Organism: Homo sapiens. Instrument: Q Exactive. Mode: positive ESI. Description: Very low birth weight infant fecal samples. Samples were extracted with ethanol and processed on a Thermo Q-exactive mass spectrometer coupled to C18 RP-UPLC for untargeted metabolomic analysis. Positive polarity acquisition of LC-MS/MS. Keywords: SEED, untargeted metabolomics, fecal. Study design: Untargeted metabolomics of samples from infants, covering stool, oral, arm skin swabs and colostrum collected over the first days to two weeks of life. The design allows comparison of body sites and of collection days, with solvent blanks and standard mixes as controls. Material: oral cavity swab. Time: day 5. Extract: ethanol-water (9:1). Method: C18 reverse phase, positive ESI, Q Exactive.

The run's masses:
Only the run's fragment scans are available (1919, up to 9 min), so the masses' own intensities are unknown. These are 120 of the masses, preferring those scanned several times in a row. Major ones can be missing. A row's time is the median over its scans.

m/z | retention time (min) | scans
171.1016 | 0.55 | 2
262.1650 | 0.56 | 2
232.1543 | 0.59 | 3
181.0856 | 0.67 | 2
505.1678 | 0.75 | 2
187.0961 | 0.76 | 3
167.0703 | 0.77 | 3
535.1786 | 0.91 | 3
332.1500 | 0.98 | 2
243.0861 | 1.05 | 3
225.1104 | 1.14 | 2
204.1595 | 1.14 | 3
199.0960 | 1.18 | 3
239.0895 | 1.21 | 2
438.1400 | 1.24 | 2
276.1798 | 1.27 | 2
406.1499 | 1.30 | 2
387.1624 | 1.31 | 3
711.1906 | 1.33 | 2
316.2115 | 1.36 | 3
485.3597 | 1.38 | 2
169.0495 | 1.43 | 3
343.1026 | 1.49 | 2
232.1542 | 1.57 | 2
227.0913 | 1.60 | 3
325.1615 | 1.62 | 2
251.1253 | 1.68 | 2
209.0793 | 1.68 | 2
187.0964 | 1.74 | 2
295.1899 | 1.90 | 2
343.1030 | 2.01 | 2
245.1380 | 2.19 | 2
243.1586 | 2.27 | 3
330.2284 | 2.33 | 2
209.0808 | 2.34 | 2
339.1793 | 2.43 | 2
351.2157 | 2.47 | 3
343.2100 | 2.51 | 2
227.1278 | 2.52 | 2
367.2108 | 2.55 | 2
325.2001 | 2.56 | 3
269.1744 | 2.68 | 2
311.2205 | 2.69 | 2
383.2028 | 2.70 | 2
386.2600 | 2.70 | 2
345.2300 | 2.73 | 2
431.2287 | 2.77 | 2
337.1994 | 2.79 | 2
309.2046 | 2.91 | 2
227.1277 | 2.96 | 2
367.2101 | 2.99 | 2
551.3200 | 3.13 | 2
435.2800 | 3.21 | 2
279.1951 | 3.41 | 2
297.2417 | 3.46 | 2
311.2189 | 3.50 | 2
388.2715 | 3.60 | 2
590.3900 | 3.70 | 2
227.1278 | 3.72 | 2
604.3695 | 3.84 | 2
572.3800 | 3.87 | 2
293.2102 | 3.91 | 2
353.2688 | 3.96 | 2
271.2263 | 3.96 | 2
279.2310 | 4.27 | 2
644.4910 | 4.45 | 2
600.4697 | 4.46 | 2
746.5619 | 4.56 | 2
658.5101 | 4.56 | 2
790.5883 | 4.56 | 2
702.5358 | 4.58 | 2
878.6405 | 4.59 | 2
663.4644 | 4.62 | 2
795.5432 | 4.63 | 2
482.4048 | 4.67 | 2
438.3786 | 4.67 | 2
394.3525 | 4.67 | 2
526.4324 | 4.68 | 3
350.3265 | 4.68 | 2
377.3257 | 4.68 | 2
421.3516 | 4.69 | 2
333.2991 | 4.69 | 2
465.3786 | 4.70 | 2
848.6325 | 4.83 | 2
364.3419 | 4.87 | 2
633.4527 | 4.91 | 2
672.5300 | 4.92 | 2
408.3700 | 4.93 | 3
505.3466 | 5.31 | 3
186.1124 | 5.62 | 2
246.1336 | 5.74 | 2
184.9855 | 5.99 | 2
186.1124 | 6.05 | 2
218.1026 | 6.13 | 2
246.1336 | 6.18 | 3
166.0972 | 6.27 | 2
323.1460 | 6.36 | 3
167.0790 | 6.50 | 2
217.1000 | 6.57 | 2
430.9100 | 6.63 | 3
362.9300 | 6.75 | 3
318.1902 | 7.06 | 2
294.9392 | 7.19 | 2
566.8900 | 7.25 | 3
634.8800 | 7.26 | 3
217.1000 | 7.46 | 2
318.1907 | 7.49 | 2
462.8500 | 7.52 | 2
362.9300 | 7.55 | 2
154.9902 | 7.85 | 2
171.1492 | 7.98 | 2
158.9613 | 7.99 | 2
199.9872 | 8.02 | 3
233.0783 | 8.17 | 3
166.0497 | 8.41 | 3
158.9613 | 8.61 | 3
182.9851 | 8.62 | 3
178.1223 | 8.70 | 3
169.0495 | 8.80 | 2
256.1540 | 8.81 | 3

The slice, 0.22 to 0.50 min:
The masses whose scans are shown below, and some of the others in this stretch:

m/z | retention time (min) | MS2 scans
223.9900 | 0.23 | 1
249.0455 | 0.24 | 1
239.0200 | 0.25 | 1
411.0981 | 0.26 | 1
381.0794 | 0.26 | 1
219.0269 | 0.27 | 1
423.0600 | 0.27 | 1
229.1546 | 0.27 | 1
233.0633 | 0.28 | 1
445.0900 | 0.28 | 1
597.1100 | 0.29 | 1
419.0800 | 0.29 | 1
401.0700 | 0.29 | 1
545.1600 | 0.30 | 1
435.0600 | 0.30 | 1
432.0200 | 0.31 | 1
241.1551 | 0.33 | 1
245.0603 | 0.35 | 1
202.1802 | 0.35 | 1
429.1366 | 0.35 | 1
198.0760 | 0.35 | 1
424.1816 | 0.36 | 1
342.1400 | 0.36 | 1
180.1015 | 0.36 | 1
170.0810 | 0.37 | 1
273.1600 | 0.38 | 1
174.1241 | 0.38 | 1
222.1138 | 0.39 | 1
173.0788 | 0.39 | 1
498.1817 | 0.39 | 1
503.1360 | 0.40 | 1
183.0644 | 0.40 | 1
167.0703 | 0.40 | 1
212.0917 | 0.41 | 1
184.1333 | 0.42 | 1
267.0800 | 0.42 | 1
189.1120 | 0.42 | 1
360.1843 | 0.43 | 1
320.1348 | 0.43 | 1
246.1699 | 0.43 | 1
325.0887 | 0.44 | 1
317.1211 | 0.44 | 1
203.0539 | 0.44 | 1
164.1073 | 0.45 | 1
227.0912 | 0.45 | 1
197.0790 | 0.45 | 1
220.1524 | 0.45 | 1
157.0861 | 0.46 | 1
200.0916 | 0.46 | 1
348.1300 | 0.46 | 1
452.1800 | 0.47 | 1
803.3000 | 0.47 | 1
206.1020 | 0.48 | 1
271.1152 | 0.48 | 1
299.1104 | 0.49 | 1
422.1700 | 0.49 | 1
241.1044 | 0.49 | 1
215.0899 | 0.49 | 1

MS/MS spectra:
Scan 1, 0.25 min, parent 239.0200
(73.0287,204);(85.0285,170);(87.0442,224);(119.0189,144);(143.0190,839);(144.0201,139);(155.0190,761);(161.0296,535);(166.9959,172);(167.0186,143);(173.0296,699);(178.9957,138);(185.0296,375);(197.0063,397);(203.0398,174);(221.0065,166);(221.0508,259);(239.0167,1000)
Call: Reads as calcium adduct ion (CaC13H11S+). (p = 0.69)

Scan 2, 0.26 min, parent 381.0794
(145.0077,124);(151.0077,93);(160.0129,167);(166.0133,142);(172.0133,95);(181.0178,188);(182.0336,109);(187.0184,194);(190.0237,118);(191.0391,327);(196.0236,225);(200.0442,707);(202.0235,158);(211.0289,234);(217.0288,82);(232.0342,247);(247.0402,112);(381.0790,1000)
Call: Ion formula probably C15H18NaO10+. A better scan would help confirm this. (p = 0.78).
Peak formulas, by exact mass: m/z 160.0129 C7H5NaO3+•; m/z 172.0133 C8H5NaO3+•; m/z 182.0336 C10H7NaO2+•; m/z 190.0237 C8H7NaO4+•; m/z 200.0442 C10H9NaO3+•; m/z 202.0235 C9H7NaO4+•; m/z 232.0342 C10H9NaO5+•; m/z 381.0790 precursor

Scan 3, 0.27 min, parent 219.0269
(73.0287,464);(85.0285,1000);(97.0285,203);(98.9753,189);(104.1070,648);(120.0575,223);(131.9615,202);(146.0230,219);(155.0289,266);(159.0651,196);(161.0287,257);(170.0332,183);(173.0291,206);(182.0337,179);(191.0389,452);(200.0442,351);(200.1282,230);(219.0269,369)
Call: Ion formula probably C6H12KO6+. A better scan would help confirm this.

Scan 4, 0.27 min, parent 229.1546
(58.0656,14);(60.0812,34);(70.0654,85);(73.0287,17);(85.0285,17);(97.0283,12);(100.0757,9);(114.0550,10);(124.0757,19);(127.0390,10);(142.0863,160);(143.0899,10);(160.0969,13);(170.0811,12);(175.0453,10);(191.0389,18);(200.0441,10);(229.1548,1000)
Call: [M]+ of C11H21N2O3; best candidate, uncertain: Tmap, CC(C(=O)N1CCCC1C(=O)[O-])[N+](C)(C)C. (p = 0.68). Likely class: Carboxylic acids and derivatives.
Peak formulas, by exact mass: m/z 58.0656 C3H8N+ (C8H13NO3 lost); m/z 60.0812 C3H10N+ (C8H11NO3 lost); m/z 70.0654 C4H8N+ (C7H13NO3 lost); m/z 73.0287 C3H5O2+ (C8H16N2O lost); m/z 85.0285 C4H5O2+ (C7H16N2O lost); m/z 97.0283 C5H5O2+ (C6H16N2O lost); m/z 100.0757 C5H10NO+ (C6H11NO2 lost); m/z 114.0550 C5H8NO2+ (C6H13NO lost); m/z 124.0757 C7H10NO+ (C4H11NO2 lost); m/z 127.0390 C6H7O3+ (C5H14N2 lost); m/z 142.0863 C7H12NO2+ (C4H9NO lost); m/z 160.0969 C7H14NO3+ (C4H7N lost); m/z 170.0811 C8H12NO3+ (C3H9N lost); m/z 229.1548 precursor
Structure candidates for C11H20N2O3 [M]+, most likely first: Tmap, CC(C(=O)N1CCCC1C(=O)[O-])[N+](C)(C)C, p=0.68; none of these, p=0.32

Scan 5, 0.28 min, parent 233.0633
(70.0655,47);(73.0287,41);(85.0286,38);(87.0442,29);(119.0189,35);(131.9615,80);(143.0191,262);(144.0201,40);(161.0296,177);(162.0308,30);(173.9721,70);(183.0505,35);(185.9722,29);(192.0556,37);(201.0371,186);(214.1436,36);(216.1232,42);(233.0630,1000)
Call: Neutral losses: CH4O to 201.0371. By mass alone: 87.0442 C4H7O2+, 73.0287 C3H5O2+, 70.0655 C4H8N+. No confident formula. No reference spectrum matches.

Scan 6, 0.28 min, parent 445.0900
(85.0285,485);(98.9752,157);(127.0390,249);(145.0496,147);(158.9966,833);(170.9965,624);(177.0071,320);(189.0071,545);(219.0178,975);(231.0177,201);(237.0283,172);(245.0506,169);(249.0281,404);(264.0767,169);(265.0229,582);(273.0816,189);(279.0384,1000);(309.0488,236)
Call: By mass alone: 85.0285 C4H5O2+. Ranked ion formulas (unconfirmed): C17H21N2O10S+, score 0.11. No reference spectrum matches.

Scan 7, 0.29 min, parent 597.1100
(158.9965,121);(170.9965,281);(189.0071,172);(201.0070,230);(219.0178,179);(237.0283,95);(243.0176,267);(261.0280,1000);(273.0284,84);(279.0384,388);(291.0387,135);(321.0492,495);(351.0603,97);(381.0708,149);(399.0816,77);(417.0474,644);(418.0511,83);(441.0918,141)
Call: Neutral losses: C6H12O6 to 417.0474. No confident formula. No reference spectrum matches.

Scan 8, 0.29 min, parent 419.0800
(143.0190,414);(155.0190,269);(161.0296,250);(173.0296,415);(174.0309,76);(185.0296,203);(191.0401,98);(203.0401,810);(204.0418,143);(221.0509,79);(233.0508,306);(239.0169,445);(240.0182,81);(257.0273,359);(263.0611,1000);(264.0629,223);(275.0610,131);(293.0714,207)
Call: Neutral losses: C6H10O5 to 257.0273, C6H12O6 to 239.0169. No confident formula. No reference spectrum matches.

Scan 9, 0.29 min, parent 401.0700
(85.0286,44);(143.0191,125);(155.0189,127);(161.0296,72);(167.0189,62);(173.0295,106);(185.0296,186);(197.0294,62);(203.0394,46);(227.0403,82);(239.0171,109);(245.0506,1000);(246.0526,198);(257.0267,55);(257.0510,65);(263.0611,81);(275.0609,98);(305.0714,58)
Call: Neutral losses: C6H10O5 to 239.0171. Ranked ion formulas (unconfirmed): C10H18N4O11P+, score 0.21. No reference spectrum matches.

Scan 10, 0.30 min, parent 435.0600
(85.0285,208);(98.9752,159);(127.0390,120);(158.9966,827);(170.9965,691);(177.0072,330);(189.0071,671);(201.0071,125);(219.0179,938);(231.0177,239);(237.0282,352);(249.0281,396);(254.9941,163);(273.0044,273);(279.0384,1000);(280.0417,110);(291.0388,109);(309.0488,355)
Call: Reads as metal adduct ion. (p = 0.52)

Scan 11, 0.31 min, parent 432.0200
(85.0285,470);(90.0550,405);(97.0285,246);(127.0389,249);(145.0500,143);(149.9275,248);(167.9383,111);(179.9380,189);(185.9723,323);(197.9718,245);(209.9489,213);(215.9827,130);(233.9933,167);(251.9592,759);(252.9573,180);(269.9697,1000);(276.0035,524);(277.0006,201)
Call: By mass alone: 90.0550 C3H8NO2+, 85.0285 C4H5O2+. Ranked ion formulas (unconfirmed): C10H16N3O12P2+, score 0.17. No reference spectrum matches.

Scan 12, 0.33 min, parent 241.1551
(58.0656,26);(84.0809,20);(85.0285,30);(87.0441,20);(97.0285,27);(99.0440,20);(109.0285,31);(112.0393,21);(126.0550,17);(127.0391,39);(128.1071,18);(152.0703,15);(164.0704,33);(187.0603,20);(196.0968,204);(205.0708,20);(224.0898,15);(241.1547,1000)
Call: Ion formula probably C12H21N2O3+. (p = 0.78).
Peak formulas, by exact mass: m/z 58.0656 C3H8N+ (C9H13NO3 lost); m/z 84.0809 C5H10N+ (C7H11NO3 lost); m/z 85.0285 C4H5O2+ (C8H16N2O lost); m/z 87.0441 C4H7O2+ (C8H14N2O lost); m/z 97.0285 C5H5O2+ (C7H16N2O lost); m/z 99.0440 C5H7O2+ (C7H14N2O lost); m/z 109.0285 C6H5O2+ (C6H16N2O lost); m/z 112.0393 C5H6NO2+ (C7H15NO lost); m/z 126.0550 C6H8NO2+ (C6H13NO lost); m/z 127.0391 C6H7O3+ (C6H14N2 lost); m/z 128.1071 C7H14NO+ (C5H7NO2 lost); m/z 152.0703 C8H10NO2+ (C4H11NO lost); m/z 164.0704 C9H10NO2+; m/z 196.0968 C10H14NO3+ (C2H7N lost); m/z 241.1547 precursor

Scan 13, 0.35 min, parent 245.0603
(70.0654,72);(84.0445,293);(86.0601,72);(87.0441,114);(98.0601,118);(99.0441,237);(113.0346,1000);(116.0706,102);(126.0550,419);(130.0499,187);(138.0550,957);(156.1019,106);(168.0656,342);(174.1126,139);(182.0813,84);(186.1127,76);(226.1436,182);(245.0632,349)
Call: By mass alone: 130.0499 C5H8NO3+, 116.0706 C5H10NO2+, 113.0346 C4H5N2O2+, 87.0441 C4H7O2+, 86.0601 C4H8NO+, 84.0445 C4H6NO+, 70.0654 C4H8N+. Ranked ion formulas (unconfirmed): C9H13N2O4S+, score 0.09. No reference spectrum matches.

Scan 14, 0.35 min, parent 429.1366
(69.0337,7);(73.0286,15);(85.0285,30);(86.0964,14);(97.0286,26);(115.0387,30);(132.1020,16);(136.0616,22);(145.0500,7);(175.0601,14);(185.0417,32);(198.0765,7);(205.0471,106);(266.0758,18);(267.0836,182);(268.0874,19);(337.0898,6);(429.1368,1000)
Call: [M+Na]+ of C17H26O11; a weak lead is COc1cc(C(O)C(O)CO)cc(OC)c1OC1OC(CO)C(O)C(O)C1O or something close to it. (p = 0.50).
Peak formulas, by exact mass: m/z 73.0286 C3H5O2+; m/z 85.0285 C4H5O2+; m/z 97.0286 C5H5O2+; m/z 115.0387 C5H7O3+; m/z 175.0601 C7H11O5+; m/z 185.0417 C6H10NaO5+; m/z 205.0471 C9H10NaO4+; m/z 267.0836 C11H16NaO6+ (C6H10O5 lost); m/z 429.1368 precursor
Structure candidates for C17H26O11 [M+Na]+, most likely first: COc1cc(C(O)C(O)CO)cc(OC)c1OC1OC(CO)C(O)C(O)C1O, p=0.41; none of these, p=0.59

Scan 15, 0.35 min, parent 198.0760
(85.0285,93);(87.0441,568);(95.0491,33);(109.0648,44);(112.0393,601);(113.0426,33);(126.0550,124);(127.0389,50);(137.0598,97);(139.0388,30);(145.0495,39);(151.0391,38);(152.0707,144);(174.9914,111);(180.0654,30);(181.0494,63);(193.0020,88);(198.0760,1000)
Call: Reads as calcium adduct ion (CaC3H16N3O4+). (p = 0.56)

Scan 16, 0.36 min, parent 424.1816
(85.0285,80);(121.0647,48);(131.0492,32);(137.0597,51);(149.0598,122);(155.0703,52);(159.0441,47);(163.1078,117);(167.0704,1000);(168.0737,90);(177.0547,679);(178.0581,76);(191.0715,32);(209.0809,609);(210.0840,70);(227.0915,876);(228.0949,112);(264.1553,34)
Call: Comes out with scan 14, and the two masses fit one molecule, C17H26O11, as [M+Na]+ there and [M+NH4]+ here. The ion is then C17H30NO11+.
Peak formulas, by exact mass: m/z 85.0285 C4H5O2+; m/z 121.0647 C8H9O+; m/z 137.0597 C8H9O2+; m/z 149.0598 C9H9O2+; m/z 155.0703 C8H11O3+; m/z 159.0441 C10H7O2+; m/z 167.0704 C9H11O3+; m/z 177.0547 C10H9O3+; m/z 209.0809 C11H13O4+; m/z 227.0915 C11H15O5+ (C6H15NO6 lost)
Structure candidates for C17H26O11 [M+NH4]+, most likely first: COc1cc(C(O)C(O)CO)cc(OC)c1OC1OC(CO)C(O)C(O)C1O, p=0.15; COc1cc(C(O)C(CO)OC2OC(CO)C(O)C(O)C2O)cc(OC)c1O, p=0.13; COc1cc(C(OC2OC(CO)C(O)C(O)C2O)C(O)CO)cc(OC)c1O, p=0.12; COc1cc(C(O)C(O)COC2OC(CO)C(O)C(O)C2O)cc(OC)c1O, p=0.03; none of these, p=0.57

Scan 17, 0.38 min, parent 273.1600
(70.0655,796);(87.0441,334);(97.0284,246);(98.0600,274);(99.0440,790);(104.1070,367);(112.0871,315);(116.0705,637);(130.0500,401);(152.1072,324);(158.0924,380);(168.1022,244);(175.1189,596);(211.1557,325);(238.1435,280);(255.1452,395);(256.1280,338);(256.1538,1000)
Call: By mass alone: 116.0705 C5H10NO2+, 104.1070 C5H14NO+, 87.0441 C4H7O2+, 70.0655 C4H8N+. No confident formula. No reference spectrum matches.

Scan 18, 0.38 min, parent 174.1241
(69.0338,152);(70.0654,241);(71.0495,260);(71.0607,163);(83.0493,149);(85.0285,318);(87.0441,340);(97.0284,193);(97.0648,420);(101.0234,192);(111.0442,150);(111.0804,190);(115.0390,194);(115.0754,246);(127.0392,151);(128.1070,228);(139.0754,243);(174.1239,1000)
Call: Ion C7H16N3O2+, likely [M+H]+ of C7H15N3O2; structure open. A better scan would help confirm this. (p = 0.87).
Peak formulas, by exact mass: m/z 69.0338 C4H5O+ (C3H11N3O lost); m/z 70.0654 C4H8N+ (C3H8N2O2 lost); m/z 71.0495 C4H7O+ (C3H9N3O lost); m/z 71.0607 C3H7N2+ (C4H9NO2 lost); m/z 83.0493 C5H7O+ (C2H9N3O lost); m/z 85.0285 C4H5O2+ (C3H11N3 lost); m/z 87.0441 C4H7O2+ (C3H9N3 lost); m/z 97.0648 C6H9O+ (CH7N3O lost); m/z 115.0754 C6H11O2+ (CH5N3 lost); m/z 174.1239 precursor
Structure candidates for C7H15N3O2 [M+H]+, most likely first: CN=C(NC)NCCCC(=O)O (in silico), p=0.18; none of these, p=0.82

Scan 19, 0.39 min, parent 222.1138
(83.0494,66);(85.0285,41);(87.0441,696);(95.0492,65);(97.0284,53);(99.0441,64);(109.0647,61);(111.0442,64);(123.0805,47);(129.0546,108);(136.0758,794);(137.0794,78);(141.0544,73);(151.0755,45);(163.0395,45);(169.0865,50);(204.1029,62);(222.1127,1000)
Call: Ion C12H16NO3+, likely [M+H]+ of C12H15NO3; structure open. (p = 0.83).
Peak formulas, by exact mass: m/z 83.0494 C5H7O+ (C7H9NO2 lost); m/z 85.0285 C4H5O2+ (C8H11NO lost); m/z 87.0441 C4H7O2+ (C8H9NO lost); m/z 95.0492 C6H7O+ (C6H9NO2 lost); m/z 97.0284 C5H5O2+ (C7H11NO lost); m/z 99.0441 C5H7O2+ (C7H9NO lost); m/z 109.0647 C7H9O+ (C5H7NO2 lost); m/z 111.0442 C6H7O2+ (C6H9NO lost); m/z 129.0546 C6H9O3+ (C6H7N lost); m/z 136.0758 C8H10NO+ (C4H6O2 lost); m/z 141.0544 C7H9O3+ (C5H7N lost); m/z 151.0755 C9H11O2+ (C3H5NO lost); m/z 163.0395 C9H7O3+ (C3H9N lost); m/z 169.0865 C9H13O3+ (C3H3N lost); m/z 204.1029 C12H14NO2+ (H2O lost); m/z 222.1127 precursor

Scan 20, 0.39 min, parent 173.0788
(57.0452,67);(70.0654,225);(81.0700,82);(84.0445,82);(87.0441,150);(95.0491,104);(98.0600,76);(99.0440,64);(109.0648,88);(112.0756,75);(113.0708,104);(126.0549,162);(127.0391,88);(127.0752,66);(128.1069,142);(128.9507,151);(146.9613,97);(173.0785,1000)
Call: The ion at 87.0441 would be the monomer if this is a proton-bound dimer. By mass alone: 113.0708 C5H9N2O+, 70.0654 C4H8N+, 57.0452 C2H5N2+. No confident formula. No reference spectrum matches.

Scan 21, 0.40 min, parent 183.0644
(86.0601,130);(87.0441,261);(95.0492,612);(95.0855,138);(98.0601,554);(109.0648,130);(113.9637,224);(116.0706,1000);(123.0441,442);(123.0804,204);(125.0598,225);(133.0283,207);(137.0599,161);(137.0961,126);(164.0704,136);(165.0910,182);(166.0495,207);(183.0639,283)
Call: Ion formula C9H11O4+; adduct and structure open. A better scan would help confirm this.

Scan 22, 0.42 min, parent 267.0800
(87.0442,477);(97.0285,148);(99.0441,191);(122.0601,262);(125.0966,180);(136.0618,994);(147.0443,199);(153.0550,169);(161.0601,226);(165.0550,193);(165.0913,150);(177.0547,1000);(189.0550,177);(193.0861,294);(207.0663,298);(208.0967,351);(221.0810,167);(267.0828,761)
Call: By mass alone: 153.0550 C8H9O3+, 87.0442 C4H7O2+. No confident formula. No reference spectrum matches.

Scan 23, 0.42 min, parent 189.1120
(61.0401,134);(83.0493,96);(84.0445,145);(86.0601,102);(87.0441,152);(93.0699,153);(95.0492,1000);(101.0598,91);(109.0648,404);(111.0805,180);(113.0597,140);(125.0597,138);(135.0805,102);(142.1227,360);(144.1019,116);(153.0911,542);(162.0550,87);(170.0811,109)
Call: Ion C9H17O4+, likely [M+H]+ of C9H16O4; structure open. (p = 0.80).
Peak formulas, by exact mass: m/z 83.0493 C5H7O+ (C4H10O3 lost); m/z 87.0441 C4H7O2+ (C5H10O2 lost); m/z 93.0699 C7H9+; m/z 95.0492 C6H7O+; m/z 101.0598 C5H9O2+ (C4H8O2 lost); m/z 109.0648 C7H9O+; m/z 111.0805 C7H11O+ (C2H6O3 lost); m/z 113.0597 C6H9O2+ (C3H8O2 lost); m/z 125.0597 C7H9O2+; m/z 153.0911 C9H13O2+ (2 H2O lost)

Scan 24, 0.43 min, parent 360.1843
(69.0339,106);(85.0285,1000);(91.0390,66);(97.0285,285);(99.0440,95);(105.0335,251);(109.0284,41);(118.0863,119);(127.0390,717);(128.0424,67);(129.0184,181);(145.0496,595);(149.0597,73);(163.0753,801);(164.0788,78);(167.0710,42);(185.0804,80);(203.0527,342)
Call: Ion formula probably C13H30NO10+. A better scan would help confirm this. (p = 0.80).
Peak formulas, by exact mass: m/z 69.0339 C4H5O+; m/z 85.0285 C4H5O2+; m/z 91.0390 C3H7O3+; m/z 97.0285 C5H5O2+; m/z 99.0440 C5H7O2+; m/z 105.0335 C7H5O+; m/z 109.0284 C6H5O2+; m/z 127.0390 C6H7O3+; m/z 129.0184 C5H5O4+; m/z 145.0496 C6H9O4+; m/z 149.0597 C9H9O2+; m/z 163.0753 C10H11O2+; m/z 167.0710 C9H11O3+; m/z 185.0804 C9H13O4+

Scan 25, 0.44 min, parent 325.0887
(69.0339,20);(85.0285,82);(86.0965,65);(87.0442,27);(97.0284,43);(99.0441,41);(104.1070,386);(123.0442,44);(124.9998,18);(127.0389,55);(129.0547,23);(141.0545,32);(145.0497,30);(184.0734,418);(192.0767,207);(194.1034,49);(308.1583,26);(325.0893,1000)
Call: By mass alone: 104.1070 C5H14NO+, 87.0442 C4H7O2+, 86.0965 C5H12N+, 85.0285 C4H5O2+. No confident formula. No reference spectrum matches.

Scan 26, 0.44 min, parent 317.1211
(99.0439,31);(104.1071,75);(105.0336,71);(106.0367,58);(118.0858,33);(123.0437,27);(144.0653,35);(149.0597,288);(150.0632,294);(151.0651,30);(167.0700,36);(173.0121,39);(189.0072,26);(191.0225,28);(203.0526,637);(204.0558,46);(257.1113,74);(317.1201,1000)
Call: Ion C12H22NaO8+, likely [M+Na]+ of C12H22O8; structure open. (p = 0.87).
Peak formulas, by exact mass: m/z 99.0439 C5H7O2+; m/z 105.0336 C7H5O+; m/z 123.0437 C7H7O2+; m/z 149.0597 C9H9O2+; m/z 167.0700 C9H11O3+; m/z 203.0526 C6H12NaO6+ (C6H10O2 lost); m/z 317.1201 precursor

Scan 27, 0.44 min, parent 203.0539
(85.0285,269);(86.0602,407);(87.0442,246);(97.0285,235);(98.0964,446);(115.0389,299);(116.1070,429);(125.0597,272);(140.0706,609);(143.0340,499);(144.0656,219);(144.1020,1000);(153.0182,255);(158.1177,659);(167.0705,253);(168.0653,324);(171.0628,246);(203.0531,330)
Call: Neutral losses: C2H4O2 to 143.0340. By mass alone: 115.0389 C5H7O3+, 87.0442 C4H7O2+, 85.0285 C4H5O2+. No confident formula. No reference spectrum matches.

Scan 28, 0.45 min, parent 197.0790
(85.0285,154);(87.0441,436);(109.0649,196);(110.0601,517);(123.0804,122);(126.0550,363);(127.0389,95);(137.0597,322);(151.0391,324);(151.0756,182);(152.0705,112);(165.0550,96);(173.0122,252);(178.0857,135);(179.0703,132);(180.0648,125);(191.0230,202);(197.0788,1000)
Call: By mass alone: 87.0441 C4H7O2+, 85.0285 C4H5O2+. No confident formula. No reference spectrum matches.

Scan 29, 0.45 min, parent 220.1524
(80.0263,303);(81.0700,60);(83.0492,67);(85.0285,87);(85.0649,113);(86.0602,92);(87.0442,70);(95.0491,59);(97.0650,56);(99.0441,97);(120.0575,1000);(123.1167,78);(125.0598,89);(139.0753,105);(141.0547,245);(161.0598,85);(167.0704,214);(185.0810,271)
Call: No confident formula. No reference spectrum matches.

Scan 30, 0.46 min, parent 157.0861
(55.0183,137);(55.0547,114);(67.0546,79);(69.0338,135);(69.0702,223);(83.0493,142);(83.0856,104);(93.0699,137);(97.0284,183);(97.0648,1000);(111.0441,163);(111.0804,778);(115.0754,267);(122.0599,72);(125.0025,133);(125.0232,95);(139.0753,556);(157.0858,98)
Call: Ion formula C8H13O3+; adduct and structure open. (p = 1.00).
Peak formulas, by exact mass: m/z 55.0183 C3H3O+ (C5H10O2 lost); m/z 55.0547 C4H7+ (C4H6O3 lost); m/z 67.0546 C5H7+ (C3H6O3 lost); m/z 69.0338 C4H5O+ (C4H8O2 lost); m/z 69.0702 C5H9+ (C3H4O3 lost); m/z 83.0493 C5H7O+ (C3H6O2 lost); m/z 83.0856 C6H11+ (C2H2O3 lost); m/z 93.0699 C7H9+ (CH2O2 + H2O lost); m/z 97.0284 C5H5O2+ (C3H8O lost); m/z 97.0648 C6H9O+ (C2H4O2 lost); m/z 111.0441 C6H7O2+ (C2H6O lost); m/z 111.0804 C7H11O+ (CH2O2 lost); m/z 115.0754 C6H11O2+ (C2H2O lost); m/z 139.0753 C8H11O2+ (H2O lost); m/z 157.0858 precursor

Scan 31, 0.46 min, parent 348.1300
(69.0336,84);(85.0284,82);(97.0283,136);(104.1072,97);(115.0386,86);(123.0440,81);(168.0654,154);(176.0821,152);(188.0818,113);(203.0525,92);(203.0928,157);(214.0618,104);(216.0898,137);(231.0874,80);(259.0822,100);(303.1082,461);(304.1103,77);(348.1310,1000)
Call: Ion C14H22NO9+, likely [M+H]+ of C14H21NO9; structure open. A better scan would help confirm this. (p = 0.73).
Peak formulas, by exact mass: m/z 69.0336 C4H5O+; m/z 85.0284 C4H5O2+; m/z 97.0283 C5H5O2+; m/z 104.1072 C5H14NO+; m/z 115.0386 C5H7O3+; m/z 123.0440 C7H7O2+; m/z 168.0654 C8H10NO3+ (C6H12O6 lost); m/z 176.0821 C11H12O2+•; m/z 203.0928 C12H13NO2+•; m/z 214.0618 C13H10O3+•; m/z 231.0874 C10H15O6+ (C4H7NO3 lost); m/z 259.0822 C11H15O7+ (C3H7NO2 lost); m/z 303.1082 C13H19O8+ (CH3NO lost); m/z 348.1310 precursor

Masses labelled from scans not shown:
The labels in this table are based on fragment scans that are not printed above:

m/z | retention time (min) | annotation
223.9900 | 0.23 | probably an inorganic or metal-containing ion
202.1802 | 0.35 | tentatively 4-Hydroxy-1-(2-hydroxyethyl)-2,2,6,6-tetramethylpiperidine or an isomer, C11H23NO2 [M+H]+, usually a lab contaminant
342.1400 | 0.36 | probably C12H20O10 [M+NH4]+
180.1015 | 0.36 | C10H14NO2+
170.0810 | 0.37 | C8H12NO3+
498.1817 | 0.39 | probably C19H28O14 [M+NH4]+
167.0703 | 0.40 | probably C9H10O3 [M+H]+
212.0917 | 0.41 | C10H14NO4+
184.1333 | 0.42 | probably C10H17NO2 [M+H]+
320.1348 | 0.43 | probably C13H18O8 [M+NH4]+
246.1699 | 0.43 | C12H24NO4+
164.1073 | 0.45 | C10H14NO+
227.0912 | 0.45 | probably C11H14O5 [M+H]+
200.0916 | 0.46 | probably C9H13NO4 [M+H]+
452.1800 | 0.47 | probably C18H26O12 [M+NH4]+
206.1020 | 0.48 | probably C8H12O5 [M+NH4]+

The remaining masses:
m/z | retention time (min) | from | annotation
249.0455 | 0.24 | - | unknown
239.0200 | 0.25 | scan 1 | probably a calcium adduct ion
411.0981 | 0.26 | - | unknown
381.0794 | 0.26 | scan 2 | tentatively C15H18NaO10+
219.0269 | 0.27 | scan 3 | tentatively C6H12KO6+
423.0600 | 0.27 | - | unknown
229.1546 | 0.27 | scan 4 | tentatively Tmap, C11H21N2O3 [M]+
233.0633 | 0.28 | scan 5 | unknown
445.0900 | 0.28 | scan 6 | unknown
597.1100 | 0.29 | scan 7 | unknown
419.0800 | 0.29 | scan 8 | unknown
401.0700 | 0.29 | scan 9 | unknown
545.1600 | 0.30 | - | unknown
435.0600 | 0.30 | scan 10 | probably a metal adduct ion
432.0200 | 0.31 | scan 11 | unknown
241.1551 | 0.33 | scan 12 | tentatively C12H21N2O3+
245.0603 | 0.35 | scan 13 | unknown
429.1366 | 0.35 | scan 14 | tentatively COc1cc(C(O)C(O)CO)cc(OC)c1OC1OC(CO)C(O)C(O)C1O or an isomer, C17H26O11 [M+Na]+
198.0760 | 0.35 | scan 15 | probably a calcium adduct ion
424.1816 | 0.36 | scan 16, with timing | probably [M+NH4]+ of the molecule that gives 429.1366 (C17H26O11)
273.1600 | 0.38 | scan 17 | unknown
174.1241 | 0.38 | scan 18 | probably C7H15N3O2 [M+H]+
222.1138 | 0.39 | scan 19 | probably C12H15NO3 [M+H]+
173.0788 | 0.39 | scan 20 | unknown
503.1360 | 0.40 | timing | probably [M+Na]+ of the molecule that gives 498.1817 (C19H28O14)
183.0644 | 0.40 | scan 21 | probably C9H11O4+
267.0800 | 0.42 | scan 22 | unknown
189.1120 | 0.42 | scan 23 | probably C9H16O4 [M+H]+
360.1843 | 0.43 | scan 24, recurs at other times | tentatively C13H30NO10+ (perhaps background, or a peak's tail)
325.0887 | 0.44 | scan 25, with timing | probably [M+Na]+ of the molecule that gives 320.1348 (C13H18O8)
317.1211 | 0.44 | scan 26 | probably C12H22O8 [M+Na]+
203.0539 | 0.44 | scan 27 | unknown
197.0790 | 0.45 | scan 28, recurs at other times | unknown (perhaps background, or a peak's tail)
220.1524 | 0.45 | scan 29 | unknown
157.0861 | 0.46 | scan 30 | C8H13O3+
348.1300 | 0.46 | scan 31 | probably C14H21NO9 [M+H]+
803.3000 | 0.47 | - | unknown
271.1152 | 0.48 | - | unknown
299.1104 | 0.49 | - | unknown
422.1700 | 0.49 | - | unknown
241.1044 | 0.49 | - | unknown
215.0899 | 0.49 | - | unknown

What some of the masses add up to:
- At 0.35 min, 2 masses probably come from one molecule, tentatively COc1cc(C(O)C(O)CO)cc(OC)c1OC1OC(CO)C(O)C(O)C1O or an isomer (C17H26O11): 429.1366 [M+Na]+ and 424.1816 [M+NH4]+.
- At 0.39 min, 2 masses probably come from one molecule, C19H28O14: 498.1817 [M+NH4]+ and 503.1360 [M+Na]+.
- At 0.43 min, 2 masses probably come from one molecule, C13H18O8: 320.1348 [M+NH4]+ and 325.0887 [M+Na]+.